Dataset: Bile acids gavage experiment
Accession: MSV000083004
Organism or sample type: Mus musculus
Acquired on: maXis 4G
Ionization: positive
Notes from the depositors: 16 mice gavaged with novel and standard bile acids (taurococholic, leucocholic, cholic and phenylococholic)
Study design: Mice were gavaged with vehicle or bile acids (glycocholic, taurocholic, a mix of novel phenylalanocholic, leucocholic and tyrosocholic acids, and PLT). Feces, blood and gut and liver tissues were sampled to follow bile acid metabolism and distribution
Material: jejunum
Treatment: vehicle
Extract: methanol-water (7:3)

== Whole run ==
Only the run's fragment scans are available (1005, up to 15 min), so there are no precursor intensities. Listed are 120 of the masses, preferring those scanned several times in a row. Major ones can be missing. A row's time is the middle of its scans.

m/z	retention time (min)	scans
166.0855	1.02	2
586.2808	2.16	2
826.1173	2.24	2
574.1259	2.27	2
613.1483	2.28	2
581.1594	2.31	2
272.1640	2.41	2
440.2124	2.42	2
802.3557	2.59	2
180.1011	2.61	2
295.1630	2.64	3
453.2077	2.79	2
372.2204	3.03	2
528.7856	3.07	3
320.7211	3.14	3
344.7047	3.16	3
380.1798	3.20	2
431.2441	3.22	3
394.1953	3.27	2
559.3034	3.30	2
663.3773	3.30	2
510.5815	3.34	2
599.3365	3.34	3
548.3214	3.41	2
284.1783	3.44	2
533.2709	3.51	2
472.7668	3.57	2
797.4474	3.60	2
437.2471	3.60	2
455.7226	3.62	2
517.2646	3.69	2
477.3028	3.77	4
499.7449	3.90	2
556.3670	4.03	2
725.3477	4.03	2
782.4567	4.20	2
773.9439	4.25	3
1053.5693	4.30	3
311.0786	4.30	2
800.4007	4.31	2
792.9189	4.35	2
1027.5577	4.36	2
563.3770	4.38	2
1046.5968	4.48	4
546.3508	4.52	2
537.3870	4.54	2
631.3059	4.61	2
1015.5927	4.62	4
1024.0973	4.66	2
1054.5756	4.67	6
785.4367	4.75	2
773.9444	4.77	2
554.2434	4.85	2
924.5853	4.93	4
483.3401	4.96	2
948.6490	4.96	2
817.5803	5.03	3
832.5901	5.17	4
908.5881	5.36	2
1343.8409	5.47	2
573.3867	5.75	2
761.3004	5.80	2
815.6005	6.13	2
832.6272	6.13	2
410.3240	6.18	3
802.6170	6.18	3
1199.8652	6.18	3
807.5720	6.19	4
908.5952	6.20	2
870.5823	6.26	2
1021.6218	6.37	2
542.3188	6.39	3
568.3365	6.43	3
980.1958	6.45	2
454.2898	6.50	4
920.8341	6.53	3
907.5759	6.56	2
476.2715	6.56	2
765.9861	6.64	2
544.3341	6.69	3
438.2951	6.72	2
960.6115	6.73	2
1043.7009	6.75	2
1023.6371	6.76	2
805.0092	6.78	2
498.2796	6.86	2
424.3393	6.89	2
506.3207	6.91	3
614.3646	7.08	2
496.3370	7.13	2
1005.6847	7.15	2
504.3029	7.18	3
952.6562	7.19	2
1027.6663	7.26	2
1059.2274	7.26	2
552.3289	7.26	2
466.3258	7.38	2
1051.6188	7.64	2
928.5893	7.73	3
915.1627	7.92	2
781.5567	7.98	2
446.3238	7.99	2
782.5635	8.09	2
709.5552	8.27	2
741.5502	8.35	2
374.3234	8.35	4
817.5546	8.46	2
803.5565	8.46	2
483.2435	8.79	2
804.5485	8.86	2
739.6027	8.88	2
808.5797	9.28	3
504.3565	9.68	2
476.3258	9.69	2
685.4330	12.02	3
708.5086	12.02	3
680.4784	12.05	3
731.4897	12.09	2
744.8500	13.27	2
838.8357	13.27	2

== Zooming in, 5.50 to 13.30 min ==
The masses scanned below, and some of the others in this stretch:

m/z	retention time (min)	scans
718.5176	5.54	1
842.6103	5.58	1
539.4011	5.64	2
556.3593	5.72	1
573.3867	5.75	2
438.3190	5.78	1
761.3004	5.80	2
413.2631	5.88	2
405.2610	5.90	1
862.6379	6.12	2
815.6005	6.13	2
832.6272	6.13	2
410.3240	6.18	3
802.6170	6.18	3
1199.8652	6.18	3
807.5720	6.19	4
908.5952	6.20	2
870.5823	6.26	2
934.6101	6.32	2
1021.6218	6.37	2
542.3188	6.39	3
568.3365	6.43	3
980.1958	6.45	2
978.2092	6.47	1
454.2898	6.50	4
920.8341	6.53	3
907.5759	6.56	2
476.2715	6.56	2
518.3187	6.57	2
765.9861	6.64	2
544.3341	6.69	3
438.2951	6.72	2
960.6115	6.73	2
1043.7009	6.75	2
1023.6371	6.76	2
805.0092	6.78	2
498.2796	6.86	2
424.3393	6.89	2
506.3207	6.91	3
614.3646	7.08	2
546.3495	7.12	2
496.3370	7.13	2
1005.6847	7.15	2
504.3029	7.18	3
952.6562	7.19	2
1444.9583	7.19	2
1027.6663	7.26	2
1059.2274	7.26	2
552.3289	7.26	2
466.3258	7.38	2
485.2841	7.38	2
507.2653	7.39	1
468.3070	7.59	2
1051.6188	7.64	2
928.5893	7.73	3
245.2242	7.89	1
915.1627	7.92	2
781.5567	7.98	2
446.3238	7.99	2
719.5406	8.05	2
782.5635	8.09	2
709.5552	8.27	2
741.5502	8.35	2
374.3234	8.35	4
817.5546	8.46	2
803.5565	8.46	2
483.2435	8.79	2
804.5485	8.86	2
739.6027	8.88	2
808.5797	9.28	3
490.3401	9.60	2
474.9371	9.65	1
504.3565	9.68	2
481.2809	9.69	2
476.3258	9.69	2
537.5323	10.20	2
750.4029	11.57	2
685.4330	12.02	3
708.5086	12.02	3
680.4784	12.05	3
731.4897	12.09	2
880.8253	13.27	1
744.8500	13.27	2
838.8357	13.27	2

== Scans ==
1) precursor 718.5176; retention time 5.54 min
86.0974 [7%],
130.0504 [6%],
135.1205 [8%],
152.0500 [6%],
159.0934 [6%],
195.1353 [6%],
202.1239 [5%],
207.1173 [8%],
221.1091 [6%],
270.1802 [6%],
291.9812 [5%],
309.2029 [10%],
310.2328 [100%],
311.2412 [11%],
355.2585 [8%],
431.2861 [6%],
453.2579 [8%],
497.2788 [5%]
Small ions: 152.0500 C11H6N+, 130.0504 C5H8NO3+. No formula scored well. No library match.

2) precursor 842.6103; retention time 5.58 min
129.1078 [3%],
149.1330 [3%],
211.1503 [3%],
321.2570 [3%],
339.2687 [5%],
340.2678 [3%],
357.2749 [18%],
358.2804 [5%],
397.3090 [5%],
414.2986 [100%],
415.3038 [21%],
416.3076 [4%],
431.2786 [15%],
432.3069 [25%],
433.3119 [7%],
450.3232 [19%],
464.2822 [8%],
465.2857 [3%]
Tentative composition C50H84NO9+. This ion alone may not settle the call.
Annotated peaks: 339.2687: C24H35O+; 397.3090: C27H41O2+; 414.2986: C26H40NO3+; 431.2786: C26H39O5+

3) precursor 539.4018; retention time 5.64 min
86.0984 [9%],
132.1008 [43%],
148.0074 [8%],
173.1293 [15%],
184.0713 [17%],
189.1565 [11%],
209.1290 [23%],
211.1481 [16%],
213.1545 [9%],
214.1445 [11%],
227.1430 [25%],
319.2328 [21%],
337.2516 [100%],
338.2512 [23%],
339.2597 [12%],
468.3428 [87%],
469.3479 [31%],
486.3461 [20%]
Composition C30H55N2O6+; not identified further.

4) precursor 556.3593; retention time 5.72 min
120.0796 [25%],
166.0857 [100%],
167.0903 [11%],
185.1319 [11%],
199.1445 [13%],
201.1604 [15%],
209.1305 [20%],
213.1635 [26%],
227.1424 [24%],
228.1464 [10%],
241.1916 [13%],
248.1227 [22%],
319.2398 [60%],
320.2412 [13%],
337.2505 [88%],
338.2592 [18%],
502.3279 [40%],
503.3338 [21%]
Likely Phe-CA, CC(CCC(=O)NC(Cc1ccccc1)C(=O)O)C1CCC2C3C(O)CC4CC(O)CCC4(C)C3CC(O)C12C (C33H49NO6, [M+H]+).

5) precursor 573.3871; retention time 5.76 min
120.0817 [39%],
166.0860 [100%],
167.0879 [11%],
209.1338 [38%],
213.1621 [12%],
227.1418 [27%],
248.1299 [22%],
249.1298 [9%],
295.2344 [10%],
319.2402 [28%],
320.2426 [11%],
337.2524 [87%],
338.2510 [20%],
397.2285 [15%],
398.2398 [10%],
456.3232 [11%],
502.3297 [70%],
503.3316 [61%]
Comes out with scan 4, and together they fit one molecule, C33H49NO6, as [M+H]+ there and [M+NH4]+ here. [M+NH4]+ of C33H49NO6; best candidate, uncertain: Phe-CA, CC(CCC(=O)NC(Cc1ccccc1)C(=O)O)C1CCC2C3C(O)CC4CC(O)CCC4(C)C3CC(O)C12C. Class: Steroids and steroid derivatives.
Structure candidates for C33H49NO6 [M+NH4]+, most likely first: Phe-CA, CC(CCC(=O)NC(Cc1ccccc1)C(=O)O)C1CCC2C3C(O)CC4CC(O)CCC4(C)C3CC(O)C12C 0.54; none of these 0.46
Annotated peaks: 166.0860: C9H12NO2+; 227.1418: C16H19O+; 248.1299: C17H16N2+•; 319.2402: C24H31+; 337.2524: C24H33O+; 398.2398: C20H34N2O6+•; 456.3232: C29H44O4+•; 502.3297: C33H44NO3+

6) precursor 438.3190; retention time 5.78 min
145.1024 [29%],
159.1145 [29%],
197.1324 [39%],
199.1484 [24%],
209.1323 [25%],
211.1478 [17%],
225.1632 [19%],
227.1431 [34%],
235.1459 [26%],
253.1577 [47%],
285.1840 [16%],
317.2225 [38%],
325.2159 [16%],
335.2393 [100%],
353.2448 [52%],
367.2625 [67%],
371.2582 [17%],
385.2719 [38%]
C25H44NO5+; most likely C25H40O5 as [M+NH4]+. No structure assigned.

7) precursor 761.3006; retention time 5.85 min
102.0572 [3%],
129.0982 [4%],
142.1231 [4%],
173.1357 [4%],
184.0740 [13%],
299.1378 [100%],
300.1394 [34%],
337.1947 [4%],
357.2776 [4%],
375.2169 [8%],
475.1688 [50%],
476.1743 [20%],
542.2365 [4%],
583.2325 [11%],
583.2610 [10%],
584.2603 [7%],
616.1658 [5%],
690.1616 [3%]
Tentative composition C39H45N4O12+.
Annotated peaks: 142.1231: C8H16NO+; 299.1378: C17H19N2O3+; 584.2603: C30H38N3O9+ loss of C9H7NO3

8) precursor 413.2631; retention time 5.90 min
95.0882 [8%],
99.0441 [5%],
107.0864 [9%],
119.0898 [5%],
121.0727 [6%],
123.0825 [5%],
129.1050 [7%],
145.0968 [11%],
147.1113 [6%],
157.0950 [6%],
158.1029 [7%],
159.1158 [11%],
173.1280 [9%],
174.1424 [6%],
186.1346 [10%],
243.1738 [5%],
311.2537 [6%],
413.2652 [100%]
C24H38NaO4+; most likely C24H38O4 as [M+Na]+. No structure assigned.

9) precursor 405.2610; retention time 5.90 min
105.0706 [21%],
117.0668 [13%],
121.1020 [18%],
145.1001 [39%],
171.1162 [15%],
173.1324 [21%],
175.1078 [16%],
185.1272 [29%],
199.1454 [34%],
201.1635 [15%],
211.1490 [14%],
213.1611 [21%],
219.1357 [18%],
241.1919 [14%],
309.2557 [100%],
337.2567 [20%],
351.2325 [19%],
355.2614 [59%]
Composition C24H37O5+; not identified further.

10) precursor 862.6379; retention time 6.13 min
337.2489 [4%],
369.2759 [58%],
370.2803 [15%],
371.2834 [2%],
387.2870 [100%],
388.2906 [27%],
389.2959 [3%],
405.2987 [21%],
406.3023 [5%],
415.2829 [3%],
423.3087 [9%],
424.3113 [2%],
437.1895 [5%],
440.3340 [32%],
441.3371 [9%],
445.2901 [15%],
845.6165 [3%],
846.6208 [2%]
Tentative composition C50H88NO10+. This ion alone may not settle the call.

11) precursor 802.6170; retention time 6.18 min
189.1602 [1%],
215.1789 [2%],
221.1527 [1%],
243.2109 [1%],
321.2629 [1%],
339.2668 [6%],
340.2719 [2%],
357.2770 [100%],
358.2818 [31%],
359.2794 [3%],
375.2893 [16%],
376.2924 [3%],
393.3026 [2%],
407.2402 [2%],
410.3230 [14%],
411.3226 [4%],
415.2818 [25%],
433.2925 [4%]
Tentatively ChenoDeoxyCholic acid, CC(CCC(=O)O)C1CCC2C3C(O)CC4CC(O)CCC4(C)C3CCC12C or a related isomer (C24H40O4, [2M+NH4]+). This ion alone may not settle the call.
Annotated peaks: 339.2668: C24H35O+; 357.2770: C24H37O2+; 375.2893: C24H39O3+

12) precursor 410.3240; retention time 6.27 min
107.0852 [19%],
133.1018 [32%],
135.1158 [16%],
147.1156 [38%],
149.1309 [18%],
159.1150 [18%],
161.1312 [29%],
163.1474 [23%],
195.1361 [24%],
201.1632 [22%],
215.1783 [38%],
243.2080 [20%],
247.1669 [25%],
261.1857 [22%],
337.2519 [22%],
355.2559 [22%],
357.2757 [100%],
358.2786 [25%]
Appears at about the same time as scan 11, and the two masses fit one molecule, C24H40O4, as [2M+NH4]+ there and [M+NH4]+ here. The ion is then C24H44NO4+.

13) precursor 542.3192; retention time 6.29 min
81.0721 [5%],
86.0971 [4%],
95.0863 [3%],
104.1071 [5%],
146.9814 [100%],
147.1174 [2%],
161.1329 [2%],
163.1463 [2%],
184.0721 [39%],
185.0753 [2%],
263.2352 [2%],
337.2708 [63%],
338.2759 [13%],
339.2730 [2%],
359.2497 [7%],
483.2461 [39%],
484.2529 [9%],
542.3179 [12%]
C26H50NNaO7P+; most likely C26H50NO7P as [M+Na]+. No structure assigned.
Annotated peaks: 104.1071: C5H14NO+; 146.9814: C2H5NaO4P+; 337.2708: C19H38NaO3+; 483.2461: C23H41NaO7P+ loss of C3H9N; 542.3179: C26H50NNaO7P+ precursor

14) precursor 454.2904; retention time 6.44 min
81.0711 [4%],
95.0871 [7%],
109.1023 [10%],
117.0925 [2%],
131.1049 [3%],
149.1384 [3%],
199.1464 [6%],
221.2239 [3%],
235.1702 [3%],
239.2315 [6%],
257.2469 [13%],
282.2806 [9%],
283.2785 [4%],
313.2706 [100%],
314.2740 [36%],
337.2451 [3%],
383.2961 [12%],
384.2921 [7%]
Composition C21H45NO7P+; not identified further. This scan alone may not settle the call.

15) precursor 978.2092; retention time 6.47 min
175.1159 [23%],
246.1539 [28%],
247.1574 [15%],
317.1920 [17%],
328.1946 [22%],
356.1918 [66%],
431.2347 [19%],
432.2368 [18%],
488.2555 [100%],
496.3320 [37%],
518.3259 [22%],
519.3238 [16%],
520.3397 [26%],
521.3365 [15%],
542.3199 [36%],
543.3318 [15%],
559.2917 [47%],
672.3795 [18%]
Tentative composition C42H44NO26+.

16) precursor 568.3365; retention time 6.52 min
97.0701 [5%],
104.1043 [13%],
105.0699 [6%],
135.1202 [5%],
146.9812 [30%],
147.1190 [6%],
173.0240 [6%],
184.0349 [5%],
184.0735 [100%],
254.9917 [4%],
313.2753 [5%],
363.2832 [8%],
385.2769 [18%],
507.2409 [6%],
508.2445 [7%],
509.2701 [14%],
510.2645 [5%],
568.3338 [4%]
Probably LPC 22:6, C30H50NO7P, as [M+H]+. This scan alone may not settle the call.
Annotated peaks: 105.0699: C8H9+; 184.0735: C5H15NO4P+; 385.2769: C28H35N+•; 568.3338: C30H51NO7P+ precursor

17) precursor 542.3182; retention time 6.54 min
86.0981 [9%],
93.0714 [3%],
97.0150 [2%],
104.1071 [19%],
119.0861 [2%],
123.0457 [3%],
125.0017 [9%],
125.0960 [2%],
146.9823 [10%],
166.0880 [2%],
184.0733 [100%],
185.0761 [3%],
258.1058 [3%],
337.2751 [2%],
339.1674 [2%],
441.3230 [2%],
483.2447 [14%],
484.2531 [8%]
Tentative composition C26H50NNaO7P+.
Annotated peaks: 104.1071: C5H14NO+; 146.9823: C2H5NaO4P+

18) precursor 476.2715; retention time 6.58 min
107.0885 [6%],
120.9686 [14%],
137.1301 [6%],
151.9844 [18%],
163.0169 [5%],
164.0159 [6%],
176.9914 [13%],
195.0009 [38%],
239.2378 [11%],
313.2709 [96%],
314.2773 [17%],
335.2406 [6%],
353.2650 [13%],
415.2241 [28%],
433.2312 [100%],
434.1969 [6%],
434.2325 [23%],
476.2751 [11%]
Composition C21H44NNaO7P+; not identified further. This ion alone may not settle the call.

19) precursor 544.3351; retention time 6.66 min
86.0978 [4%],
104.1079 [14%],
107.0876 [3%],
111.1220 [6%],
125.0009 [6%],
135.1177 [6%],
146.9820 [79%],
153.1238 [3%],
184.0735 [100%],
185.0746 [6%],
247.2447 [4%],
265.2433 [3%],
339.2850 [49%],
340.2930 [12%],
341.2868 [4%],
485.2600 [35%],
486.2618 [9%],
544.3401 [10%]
Tentative composition C28H51NO7P+. This scan alone may not settle the call.

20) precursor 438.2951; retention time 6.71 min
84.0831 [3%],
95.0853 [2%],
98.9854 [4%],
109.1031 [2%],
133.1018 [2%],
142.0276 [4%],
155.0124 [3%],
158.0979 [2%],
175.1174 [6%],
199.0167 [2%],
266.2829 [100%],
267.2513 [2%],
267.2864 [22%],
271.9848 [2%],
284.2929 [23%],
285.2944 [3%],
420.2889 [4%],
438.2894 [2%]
Tentatively the lipid LPE O-16:1 (C21H44NO6P, [M+H]+). This scan alone may not settle the call.
Annotated peaks: 266.2829: C18H36N+ loss of C3H9O6P

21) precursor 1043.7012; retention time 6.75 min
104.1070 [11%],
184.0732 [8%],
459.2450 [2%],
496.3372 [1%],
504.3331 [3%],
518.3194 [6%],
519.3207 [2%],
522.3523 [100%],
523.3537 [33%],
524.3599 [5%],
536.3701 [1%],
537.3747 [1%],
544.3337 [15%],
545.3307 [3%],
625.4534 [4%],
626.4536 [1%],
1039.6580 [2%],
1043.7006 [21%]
Composition C52H105N2O14P2+; not identified further. Much of the strong signal is not assigned to this ion.

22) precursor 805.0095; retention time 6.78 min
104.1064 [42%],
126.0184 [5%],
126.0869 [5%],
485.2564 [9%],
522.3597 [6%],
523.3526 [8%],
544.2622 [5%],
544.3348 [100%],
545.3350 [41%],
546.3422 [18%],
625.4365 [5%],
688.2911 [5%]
Small ions: 126.0184 C5H4NO3+, 104.1064 C5H14NO+. No formula scored well. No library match.

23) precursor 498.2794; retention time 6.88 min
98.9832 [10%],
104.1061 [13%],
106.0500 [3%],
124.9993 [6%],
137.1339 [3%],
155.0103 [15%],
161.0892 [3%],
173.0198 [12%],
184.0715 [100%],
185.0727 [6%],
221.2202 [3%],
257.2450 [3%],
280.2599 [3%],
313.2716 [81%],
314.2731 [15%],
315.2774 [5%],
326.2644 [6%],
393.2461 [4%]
Composition C22H45NO9P+; not identified further. This scan alone may not settle the call.

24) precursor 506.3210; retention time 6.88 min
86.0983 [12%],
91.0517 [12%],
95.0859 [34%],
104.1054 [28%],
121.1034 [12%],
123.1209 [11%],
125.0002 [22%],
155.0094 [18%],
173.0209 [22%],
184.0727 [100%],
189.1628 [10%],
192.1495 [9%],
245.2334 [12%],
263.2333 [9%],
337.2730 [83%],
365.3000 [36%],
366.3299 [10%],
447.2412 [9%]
Composition C25H49NO7P+; not identified further. This scan alone may not settle the call.
Annotated peaks: 95.0859: C7H11+; 125.0002: C2H6O4P+; 155.0094: C3H8O5P+; 173.0209: C3H10O6P+; 184.0727: C5H15NO4P+; 189.1628: C14H21+; 337.2730: C21H37O3+ loss of C4H12NO4P

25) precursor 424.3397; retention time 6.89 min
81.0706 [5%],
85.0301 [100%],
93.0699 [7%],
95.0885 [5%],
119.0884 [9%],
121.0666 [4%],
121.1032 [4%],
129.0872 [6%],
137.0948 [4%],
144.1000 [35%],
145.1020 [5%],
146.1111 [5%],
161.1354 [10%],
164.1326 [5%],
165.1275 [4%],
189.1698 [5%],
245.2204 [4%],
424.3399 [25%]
Composition C25H46NO4+; not identified further. This scan alone may not settle the call. Much of the strong signal is not assigned to this ion.

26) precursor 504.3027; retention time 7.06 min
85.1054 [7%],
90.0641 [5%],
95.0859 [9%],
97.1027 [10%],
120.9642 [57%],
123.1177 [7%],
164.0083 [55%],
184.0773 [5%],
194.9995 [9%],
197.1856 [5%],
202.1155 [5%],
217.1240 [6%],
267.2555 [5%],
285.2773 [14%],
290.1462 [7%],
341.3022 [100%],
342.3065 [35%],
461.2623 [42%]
Composition C23H48NNaO7P+; not identified further. This scan alone may not settle the call.

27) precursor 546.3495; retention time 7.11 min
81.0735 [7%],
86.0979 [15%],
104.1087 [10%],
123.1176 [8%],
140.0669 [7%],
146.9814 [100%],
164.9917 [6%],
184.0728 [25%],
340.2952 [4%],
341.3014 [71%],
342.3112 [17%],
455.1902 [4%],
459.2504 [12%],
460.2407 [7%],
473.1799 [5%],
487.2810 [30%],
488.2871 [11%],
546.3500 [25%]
Probably LPC 18:0, C26H54NO7P, as [M+Na]+. This scan alone may not settle the call.
Annotated peaks: 123.1176: C9H15+; 146.9814: C2H5NaO4P+; 164.9917: C2H7NaO5P+; 460.2407: C20H40NNaO7P+ loss of C6H14; 487.2810: C23H45NaO7P+ loss of C3H9N; 546.3500: C26H54NNaO7P+ precursor

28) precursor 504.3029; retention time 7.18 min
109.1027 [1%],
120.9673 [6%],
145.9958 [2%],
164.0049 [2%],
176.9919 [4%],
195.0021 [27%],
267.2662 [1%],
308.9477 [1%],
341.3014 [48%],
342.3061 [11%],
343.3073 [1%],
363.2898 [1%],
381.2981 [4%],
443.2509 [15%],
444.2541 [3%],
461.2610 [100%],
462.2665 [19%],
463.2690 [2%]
Composition C23H48NNaO7P+; not identified further. This scan alone may not settle the call.

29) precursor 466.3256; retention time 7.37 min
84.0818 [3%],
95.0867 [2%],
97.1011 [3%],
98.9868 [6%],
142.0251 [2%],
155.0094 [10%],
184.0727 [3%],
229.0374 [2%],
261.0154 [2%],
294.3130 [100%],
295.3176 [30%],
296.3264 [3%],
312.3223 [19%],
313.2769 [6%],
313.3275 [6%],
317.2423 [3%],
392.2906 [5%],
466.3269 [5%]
Tentative composition C23H49NO6P+. This ion alone may not settle the call.

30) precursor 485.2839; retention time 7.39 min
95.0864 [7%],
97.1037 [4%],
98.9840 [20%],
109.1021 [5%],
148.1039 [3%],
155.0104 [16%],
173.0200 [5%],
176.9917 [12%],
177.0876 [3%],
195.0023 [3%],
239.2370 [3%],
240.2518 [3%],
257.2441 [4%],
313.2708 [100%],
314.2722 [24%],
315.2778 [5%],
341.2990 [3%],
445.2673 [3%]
Composition C22H46O9P+; not identified further. This ion alone may not settle the call.

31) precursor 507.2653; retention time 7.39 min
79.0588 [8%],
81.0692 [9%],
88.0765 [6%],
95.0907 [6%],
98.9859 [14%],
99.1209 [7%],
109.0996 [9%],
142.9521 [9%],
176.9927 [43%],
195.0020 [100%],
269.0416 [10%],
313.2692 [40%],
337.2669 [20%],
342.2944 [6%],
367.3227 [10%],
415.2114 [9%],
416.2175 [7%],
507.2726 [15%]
Tentatively the lipid LPG 16:0 (C22H45O9P, [M+Na]+).
Annotated peaks: 81.0692: C6H9+; 142.9521: C4O4P+; 176.9927: C3H7NaO5P+; 195.0020: C3H9NaO6P+; 507.2726: C22H45NaO9P+ precursor

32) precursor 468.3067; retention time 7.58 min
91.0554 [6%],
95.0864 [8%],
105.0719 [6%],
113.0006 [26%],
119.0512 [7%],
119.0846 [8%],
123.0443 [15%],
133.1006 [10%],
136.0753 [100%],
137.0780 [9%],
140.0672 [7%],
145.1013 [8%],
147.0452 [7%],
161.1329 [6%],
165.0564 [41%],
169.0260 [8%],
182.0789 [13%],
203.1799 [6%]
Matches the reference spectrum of FA 20:4 amide of tyrosine: C29H41NO4, ion [M+H]+.
Annotated peaks: 119.0846: C9H11+; 123.0443: C7H7O2+; 133.1006: C10H13+; 136.0753: C8H10NO+; 145.1013: C11H13+; 161.1329: C12H17+; 165.0564: C12H7N+•; 203.1799: C15H23+

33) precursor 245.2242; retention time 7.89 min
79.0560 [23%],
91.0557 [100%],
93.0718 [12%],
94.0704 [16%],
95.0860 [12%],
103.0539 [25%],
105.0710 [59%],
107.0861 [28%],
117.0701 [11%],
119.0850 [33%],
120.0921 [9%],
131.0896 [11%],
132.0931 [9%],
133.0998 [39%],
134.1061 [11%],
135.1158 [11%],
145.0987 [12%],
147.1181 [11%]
Tentative composition C18H29+. This ion alone may not settle the call.

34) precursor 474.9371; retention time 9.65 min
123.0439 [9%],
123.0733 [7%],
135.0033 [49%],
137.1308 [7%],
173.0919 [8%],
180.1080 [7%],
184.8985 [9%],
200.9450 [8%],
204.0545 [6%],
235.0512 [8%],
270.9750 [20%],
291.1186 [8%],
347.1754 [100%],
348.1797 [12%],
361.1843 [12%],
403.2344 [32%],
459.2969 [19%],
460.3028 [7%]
Small ions: 173.0919 C7H13N2O3+, 123.0439 C7H7O2+. No formula scored well. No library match.

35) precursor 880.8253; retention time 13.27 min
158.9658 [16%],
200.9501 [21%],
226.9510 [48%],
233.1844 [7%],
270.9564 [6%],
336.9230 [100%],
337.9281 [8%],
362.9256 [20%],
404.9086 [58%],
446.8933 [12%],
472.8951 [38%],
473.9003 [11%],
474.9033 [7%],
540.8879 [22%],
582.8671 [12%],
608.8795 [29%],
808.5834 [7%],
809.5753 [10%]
Probably not a sample metabolite as such: salt cluster ion, C10H15O26PNa13+.

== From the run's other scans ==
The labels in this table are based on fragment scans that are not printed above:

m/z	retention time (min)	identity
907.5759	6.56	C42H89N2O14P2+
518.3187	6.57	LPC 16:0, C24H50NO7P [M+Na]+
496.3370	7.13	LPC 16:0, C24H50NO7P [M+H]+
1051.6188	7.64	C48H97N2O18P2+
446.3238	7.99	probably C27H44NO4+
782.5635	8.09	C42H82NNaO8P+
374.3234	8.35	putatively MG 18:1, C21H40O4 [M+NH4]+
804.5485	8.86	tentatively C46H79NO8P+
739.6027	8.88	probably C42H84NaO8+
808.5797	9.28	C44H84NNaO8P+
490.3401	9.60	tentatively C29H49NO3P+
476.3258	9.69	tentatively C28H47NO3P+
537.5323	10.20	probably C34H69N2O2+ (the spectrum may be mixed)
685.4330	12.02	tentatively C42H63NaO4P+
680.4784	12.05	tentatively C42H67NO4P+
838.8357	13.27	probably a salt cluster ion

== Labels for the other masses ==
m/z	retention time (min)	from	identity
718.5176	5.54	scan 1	unlabelled
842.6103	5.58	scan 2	tentatively C50H84NO9+
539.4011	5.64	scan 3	probably C30H55N2O6+
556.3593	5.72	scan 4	likely Phe-CA, C33H49NO6 [M+H]+
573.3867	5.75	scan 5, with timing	probably [M+NH4]+ of the molecule that gives 556.3593 (likely Phe-CA)
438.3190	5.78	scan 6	probably C25H40O5 [M+NH4]+
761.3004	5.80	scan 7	tentatively C39H45N4O12+
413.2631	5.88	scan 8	probably C24H38O4 [M+Na]+
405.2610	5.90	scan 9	probably C24H37O5+
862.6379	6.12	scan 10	tentatively C50H88NO10+
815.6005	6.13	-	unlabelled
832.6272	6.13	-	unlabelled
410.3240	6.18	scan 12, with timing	probably [M+NH4]+ of the molecule that gives 802.6170 (tentatively ChenoDeoxyCholic acid or an isomer)
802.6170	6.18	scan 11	tentatively ChenoDeoxyCholic acid or an isomer, C24H40O4 [2M+NH4]+
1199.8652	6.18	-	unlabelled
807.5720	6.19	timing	probably [2M+Na]+ of the molecule that gives 802.6170 (tentatively ChenoDeoxyCholic acid or an isomer)
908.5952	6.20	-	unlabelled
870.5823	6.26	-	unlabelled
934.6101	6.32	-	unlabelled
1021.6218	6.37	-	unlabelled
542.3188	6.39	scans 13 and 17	probably C26H50NO7P [M+Na]+
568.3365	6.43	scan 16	likely LPC 22:6, C30H50NO7P [M+H]+
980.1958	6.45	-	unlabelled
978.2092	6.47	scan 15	tentatively C42H44NO26+
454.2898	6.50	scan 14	probably C21H45NO7P+
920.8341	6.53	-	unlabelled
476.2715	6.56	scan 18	probably C21H44NNaO7P+
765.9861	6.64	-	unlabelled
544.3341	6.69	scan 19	tentatively C28H51NO7P+
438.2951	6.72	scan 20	tentatively LPE O-16:1, C21H44NO6P [M+H]+
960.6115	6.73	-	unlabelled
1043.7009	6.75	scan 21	probably C52H105N2O14P2+ (the spectrum may be mixed)
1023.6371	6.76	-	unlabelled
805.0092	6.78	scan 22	unlabelled
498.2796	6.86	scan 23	probably C22H45NO9P+
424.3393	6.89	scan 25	probably C25H46NO4+ (the spectrum may be mixed)
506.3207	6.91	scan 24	probably C25H49NO7P+
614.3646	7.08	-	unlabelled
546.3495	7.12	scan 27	likely LPC 18:0, C26H54NO7P [M+Na]+
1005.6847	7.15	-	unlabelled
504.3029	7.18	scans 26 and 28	probably C23H48NNaO7P+
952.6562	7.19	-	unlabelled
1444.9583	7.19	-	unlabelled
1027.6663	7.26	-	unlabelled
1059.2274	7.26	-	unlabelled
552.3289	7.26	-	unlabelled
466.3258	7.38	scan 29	tentatively C23H49NO6P+
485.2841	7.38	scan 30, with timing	probably [M+H]+ of the molecule that gives 507.2653 (tentatively LPG 16:0)
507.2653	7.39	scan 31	tentatively LPG 16:0, C22H45O9P [M+Na]+
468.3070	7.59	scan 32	putatively FA 20:4 amide of tyrosine, C29H41NO4 [M+H]+
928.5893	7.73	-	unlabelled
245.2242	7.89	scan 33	tentatively C18H29+
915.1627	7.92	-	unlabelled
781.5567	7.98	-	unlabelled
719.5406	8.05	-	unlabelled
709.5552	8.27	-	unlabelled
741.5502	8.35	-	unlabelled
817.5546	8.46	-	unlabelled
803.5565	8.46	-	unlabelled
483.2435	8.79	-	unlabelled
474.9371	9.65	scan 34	unlabelled
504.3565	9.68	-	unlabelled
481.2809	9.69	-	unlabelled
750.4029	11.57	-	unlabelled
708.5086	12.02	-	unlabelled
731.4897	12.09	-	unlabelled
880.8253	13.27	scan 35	probably a salt cluster ion
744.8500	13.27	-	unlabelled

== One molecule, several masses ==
- At 5.72 min, 2 masses probably come from one molecule, likely Phe-CA (C33H49NO6): 556.3593 [M+H]+ and 573.3867 [M+NH4]+.
- At 6.18 min, 3 masses probably come from one molecule, tentatively ChenoDeoxyCholic acid or an isomer (C24H40O4): 802.6170 [2M+NH4]+, 410.3240 [M+NH4]+ and 807.5720 [2M+Na]+.
- At 7.39 min, 2 masses probably come from one molecule, tentatively LPG 16:0 (C22H45O9P): 507.2653 [M+Na]+ and 485.2841 [M+H]+.